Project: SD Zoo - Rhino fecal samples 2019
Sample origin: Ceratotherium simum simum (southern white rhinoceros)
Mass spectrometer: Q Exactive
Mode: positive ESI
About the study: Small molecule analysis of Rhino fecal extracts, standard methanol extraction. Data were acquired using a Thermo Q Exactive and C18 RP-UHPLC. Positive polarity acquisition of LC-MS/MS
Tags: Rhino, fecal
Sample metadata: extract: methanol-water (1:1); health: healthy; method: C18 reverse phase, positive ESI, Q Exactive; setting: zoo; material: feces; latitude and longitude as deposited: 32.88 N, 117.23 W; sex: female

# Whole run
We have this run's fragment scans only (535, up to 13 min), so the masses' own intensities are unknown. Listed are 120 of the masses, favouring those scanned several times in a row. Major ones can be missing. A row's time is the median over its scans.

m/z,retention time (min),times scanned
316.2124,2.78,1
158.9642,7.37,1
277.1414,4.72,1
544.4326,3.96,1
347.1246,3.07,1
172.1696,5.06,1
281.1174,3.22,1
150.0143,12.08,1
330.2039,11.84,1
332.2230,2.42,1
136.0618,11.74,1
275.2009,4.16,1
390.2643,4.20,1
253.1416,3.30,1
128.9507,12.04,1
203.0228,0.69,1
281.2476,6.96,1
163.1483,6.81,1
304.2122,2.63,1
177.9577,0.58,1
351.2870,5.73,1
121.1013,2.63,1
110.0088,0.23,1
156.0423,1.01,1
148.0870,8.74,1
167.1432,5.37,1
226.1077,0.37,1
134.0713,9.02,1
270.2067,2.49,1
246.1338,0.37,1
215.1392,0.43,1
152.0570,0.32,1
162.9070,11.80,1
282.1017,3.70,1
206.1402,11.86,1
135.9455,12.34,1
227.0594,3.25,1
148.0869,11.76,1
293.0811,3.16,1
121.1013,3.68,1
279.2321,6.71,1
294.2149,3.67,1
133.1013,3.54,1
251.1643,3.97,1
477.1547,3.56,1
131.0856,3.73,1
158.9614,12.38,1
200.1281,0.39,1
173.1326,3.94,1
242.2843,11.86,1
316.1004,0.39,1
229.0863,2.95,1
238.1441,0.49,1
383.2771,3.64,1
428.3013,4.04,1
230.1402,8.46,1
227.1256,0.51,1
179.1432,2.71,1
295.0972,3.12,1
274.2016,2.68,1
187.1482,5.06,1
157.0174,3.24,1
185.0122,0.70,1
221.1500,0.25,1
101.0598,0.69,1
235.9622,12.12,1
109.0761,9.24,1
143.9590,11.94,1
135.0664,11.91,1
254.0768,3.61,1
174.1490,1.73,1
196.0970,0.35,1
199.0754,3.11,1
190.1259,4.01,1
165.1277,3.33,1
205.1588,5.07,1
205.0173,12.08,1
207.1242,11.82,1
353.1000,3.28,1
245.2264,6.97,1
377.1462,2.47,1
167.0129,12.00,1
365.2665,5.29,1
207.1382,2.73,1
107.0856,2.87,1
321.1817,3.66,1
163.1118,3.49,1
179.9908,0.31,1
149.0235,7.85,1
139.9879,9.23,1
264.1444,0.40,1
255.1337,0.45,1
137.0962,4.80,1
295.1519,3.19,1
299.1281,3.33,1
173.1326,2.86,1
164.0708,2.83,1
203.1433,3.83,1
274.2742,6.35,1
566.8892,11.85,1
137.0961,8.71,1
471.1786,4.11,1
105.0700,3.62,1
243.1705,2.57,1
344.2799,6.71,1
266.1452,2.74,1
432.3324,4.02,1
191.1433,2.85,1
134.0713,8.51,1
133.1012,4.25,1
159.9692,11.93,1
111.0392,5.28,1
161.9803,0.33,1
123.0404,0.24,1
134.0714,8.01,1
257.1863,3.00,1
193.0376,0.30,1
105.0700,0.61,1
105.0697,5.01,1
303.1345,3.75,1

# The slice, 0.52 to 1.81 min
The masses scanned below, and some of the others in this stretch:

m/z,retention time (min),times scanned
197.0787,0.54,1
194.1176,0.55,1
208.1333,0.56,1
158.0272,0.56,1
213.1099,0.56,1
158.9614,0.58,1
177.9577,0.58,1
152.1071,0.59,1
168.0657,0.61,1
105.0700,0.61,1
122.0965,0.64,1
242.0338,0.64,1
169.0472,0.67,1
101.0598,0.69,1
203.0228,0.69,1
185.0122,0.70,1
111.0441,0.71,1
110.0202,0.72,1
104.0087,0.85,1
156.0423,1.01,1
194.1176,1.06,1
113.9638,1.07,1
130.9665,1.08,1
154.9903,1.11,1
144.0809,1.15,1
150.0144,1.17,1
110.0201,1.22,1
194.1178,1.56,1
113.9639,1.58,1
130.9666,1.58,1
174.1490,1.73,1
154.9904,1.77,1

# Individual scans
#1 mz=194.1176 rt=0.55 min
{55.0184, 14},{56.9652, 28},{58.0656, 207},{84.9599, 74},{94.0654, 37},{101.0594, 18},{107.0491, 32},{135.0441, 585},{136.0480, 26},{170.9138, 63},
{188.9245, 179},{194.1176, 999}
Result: Tentatively (4-carboxyphenyl)methyl-trimethylazanium, C[N+](C)(C)Cc1ccc(C(=O)O)cc1 (C11H16NO2, [M]+).
Structure candidates for C11H16NO2 [M]+, most likely first:
66% (4-carboxyphenyl)methyl-trimethylazanium, C[N+](C)(C)Cc1ccc(C(=O)O)cc1
3% (3-carboxyphenyl)methyl-trimethylazanium, C[N+](C)(C)Cc1cccc(C(=O)O)c1
31% something else
Peak formulas, by exact mass:
58.0656 C3H8N+
94.0654 C6H8N+
107.0491 C7H7O+ loss of C4H9NO
135.0441 C8H7O2+ loss of C3H9N
194.1176 C11H16NO2+ (precursor)

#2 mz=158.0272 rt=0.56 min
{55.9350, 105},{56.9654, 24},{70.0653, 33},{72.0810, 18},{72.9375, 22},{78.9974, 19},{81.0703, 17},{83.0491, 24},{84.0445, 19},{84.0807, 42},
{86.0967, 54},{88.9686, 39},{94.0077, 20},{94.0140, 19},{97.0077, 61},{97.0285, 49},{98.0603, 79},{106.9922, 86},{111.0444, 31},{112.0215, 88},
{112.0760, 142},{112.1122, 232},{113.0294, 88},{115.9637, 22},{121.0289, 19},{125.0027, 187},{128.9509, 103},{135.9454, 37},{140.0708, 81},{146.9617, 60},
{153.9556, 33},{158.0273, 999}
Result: Tentative composition C6H8NO2S+. This spectrum alone may not be enough to confirm it.

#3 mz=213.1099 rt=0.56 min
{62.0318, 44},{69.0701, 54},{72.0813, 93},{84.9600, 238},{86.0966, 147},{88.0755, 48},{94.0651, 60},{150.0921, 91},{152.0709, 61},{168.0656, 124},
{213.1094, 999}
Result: Small ions: 168.0656 C8H10NO3+, 152.0709 C8H10NO2+, 94.0651 C6H8N+, 88.0755 C4H10NO+, 72.0813 C4H10N+, 69.0701 C5H9+.

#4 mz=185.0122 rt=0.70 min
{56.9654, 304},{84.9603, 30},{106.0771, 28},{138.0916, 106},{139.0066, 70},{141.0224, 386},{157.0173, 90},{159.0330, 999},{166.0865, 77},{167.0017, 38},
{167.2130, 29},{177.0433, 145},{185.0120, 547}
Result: Probably not a sample metabolite as such: calcium adduct ion, CaC6H9O4+.

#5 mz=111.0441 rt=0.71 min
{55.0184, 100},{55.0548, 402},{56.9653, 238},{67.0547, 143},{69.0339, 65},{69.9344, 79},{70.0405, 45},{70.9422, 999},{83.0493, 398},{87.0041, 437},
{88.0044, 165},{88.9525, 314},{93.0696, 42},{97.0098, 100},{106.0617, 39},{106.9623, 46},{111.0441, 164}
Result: The ion is C6H7O2+. Much of the strong signal is not assigned to this ion.

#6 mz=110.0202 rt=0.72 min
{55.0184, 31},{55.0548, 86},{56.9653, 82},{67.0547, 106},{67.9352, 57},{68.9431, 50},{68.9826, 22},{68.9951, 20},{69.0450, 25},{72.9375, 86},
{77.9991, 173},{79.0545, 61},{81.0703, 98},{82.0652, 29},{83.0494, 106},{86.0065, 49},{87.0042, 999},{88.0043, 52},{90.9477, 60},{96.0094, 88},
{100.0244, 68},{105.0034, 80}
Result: Likely inorganic or metal-containing ion. This scan alone may not settle the call.

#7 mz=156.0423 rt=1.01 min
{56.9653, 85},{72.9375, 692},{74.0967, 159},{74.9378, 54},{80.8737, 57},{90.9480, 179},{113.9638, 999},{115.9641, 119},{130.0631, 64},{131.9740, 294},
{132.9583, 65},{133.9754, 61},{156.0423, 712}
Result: Tentative composition C8H7NNaO+. Another ion of the same compound would help confirm this. Much of the strong signal is not assigned to this ion.

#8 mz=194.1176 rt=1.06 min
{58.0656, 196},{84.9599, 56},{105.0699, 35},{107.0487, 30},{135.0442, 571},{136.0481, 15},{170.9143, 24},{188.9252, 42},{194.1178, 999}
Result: Tentatively (4-carboxyphenyl)methyl-trimethylazanium, C[N+](C)(C)Cc1ccc(C(=O)O)cc1 (C11H16NO2, [M]+).
Structure candidates for C11H16NO2 [M]+, most likely first:
57% (4-carboxyphenyl)methyl-trimethylazanium, C[N+](C)(C)Cc1ccc(C(=O)O)cc1
6% (3-carboxyphenyl)methyl-trimethylazanium, C[N+](C)(C)Cc1cccc(C(=O)O)c1
37% something else
Peak formulas, by exact mass:
58.0656 C3H8N+
105.0699 C8H9+ loss of C3H7NO2
107.0487 C7H7O+ loss of C4H9NO
135.0442 C8H7O2+ loss of C3H9N
194.1178 C11H16NO2+ (precursor)

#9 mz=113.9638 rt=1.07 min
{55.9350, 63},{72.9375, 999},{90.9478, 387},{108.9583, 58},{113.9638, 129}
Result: Likely inorganic or metal-containing ion.

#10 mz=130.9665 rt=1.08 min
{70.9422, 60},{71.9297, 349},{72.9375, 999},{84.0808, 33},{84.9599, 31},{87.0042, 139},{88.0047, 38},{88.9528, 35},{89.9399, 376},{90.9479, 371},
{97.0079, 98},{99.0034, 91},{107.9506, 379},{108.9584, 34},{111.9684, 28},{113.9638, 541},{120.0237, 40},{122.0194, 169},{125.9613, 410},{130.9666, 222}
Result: Likely inorganic or metal-containing ion.

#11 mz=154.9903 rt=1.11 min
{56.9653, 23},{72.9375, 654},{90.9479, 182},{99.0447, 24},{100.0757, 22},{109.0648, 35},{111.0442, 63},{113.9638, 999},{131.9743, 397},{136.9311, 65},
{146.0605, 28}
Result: Likely inorganic or metal-containing ion.

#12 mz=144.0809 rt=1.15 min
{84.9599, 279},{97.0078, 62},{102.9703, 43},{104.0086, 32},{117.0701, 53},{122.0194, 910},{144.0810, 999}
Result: Tentative composition C10H10N+. May be an in-source fragment. Much of the strong signal is not assigned to this ion.

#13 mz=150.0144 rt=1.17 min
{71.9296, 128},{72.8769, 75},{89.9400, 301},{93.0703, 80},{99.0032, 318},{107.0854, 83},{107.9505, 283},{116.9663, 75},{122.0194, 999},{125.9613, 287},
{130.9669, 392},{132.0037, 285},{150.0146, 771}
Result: Mass differences fit H2O to 132.0037, CO to 122.0194.

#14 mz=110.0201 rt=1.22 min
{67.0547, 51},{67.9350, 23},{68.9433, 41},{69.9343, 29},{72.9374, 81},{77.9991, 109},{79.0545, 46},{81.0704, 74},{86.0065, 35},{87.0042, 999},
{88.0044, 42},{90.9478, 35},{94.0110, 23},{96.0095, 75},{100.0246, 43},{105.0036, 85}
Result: Likely inorganic or metal-containing ion. This scan alone may not settle the call.

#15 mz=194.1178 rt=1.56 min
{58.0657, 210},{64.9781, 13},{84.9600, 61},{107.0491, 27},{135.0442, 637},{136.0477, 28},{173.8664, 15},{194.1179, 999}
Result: Tentatively (4-carboxyphenyl)methyl-trimethylazanium, C[N+](C)(C)Cc1ccc(C(=O)O)cc1 (C11H16NO2, [M]+).
Structure candidates for C11H16NO2 [M]+, most likely first:
57% (4-carboxyphenyl)methyl-trimethylazanium, C[N+](C)(C)Cc1ccc(C(=O)O)cc1
6% (3-carboxyphenyl)methyl-trimethylazanium, C[N+](C)(C)Cc1cccc(C(=O)O)c1
37% something else
Peak formulas, by exact mass:
58.0657 C3H8N+
107.0491 C7H7O+ loss of C4H9NO
135.0442 C8H7O2+ loss of C3H9N
194.1179 C11H16NO2+ (precursor)

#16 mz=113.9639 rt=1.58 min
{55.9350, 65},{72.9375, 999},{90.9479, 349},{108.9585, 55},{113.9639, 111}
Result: Likely inorganic or metal-containing ion.

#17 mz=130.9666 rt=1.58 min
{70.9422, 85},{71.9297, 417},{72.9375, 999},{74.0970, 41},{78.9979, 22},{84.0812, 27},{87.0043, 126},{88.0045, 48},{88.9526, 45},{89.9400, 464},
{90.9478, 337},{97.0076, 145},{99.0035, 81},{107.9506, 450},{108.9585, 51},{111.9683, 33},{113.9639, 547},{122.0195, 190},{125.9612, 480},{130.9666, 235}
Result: Probably not a sample metabolite as such: iron adduct ion, FeC2H5NO2+.

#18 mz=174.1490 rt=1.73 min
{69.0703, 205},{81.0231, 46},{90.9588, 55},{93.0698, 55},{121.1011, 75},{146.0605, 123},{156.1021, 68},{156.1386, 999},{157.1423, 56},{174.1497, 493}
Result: Tentatively 9-aminononanoic acid, NCCCCCCCCC(=O)O (C9H19NO2, [M+H]+).
Structure candidates for C9H19NO2 [M+H]+, most likely first:
64% 9-aminononanoic acid, NCCCCCCCCC(=O)O
36% something else
Peak formulas, by exact mass:
69.0703 C5H9+
93.0698 C7H9+
121.1011 C9H13+ loss of 2 H2O + NH3
156.1386 C9H18NO+ loss of H2O
174.1497 C9H20NO2+ (precursor)

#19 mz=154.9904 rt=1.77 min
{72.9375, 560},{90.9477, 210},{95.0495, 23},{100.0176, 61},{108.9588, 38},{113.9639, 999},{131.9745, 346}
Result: Likely inorganic or metal-containing ion.

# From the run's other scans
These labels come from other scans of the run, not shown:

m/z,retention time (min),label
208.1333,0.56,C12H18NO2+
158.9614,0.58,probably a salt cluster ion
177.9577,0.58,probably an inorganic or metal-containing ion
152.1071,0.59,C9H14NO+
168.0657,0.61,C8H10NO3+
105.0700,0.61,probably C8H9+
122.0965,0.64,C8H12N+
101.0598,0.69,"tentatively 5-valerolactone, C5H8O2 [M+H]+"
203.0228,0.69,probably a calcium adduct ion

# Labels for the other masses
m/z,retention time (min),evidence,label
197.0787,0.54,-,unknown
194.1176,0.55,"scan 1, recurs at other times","tentatively (4-carboxyphenyl)methyl-trimethylazanium, C11H16NO2 [M]+, usually a lab contaminant (perhaps background, or a peak's tail)"
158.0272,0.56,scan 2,tentatively C6H8NO2S+
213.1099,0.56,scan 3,unknown
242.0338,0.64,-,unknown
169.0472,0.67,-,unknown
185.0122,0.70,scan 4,probably a calcium adduct ion
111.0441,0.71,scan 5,probably C6H7O2+ (the spectrum may be mixed)
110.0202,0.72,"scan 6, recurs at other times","probably an inorganic or metal-containing ion (perhaps background, or a peak's tail)"
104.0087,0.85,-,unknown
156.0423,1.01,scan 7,tentatively C8H7NNaO+ (the spectrum may be mixed)
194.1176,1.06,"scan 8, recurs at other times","tentatively (4-carboxyphenyl)methyl-trimethylazanium, C11H16NO2 [M]+, usually a lab contaminant (perhaps background, or a peak's tail)"
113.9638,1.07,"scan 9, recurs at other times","probably an inorganic or metal-containing ion (perhaps background, or a peak's tail)"
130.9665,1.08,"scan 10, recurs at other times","probably an inorganic or metal-containing ion (perhaps background, or a peak's tail)"
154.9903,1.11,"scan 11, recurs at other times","probably an inorganic or metal-containing ion (perhaps background, or a peak's tail)"
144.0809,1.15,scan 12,tentatively C10H10N+ (the spectrum may be mixed)
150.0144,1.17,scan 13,unknown
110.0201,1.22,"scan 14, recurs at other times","probably an inorganic or metal-containing ion (perhaps background, or a peak's tail)"
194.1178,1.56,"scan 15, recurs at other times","tentatively (4-carboxyphenyl)methyl-trimethylazanium, C11H16NO2 [M]+, usually a lab contaminant (perhaps background, or a peak's tail)"
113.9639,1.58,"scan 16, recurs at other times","probably an inorganic or metal-containing ion (perhaps background, or a peak's tail)"
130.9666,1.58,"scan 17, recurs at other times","probably an iron adduct ion (perhaps background, or a peak's tail)"
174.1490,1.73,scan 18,"tentatively 9-aminononanoic acid, C9H19NO2 [M+H]+"
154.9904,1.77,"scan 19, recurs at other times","probably an inorganic or metal-containing ion (perhaps background, or a peak's tail)"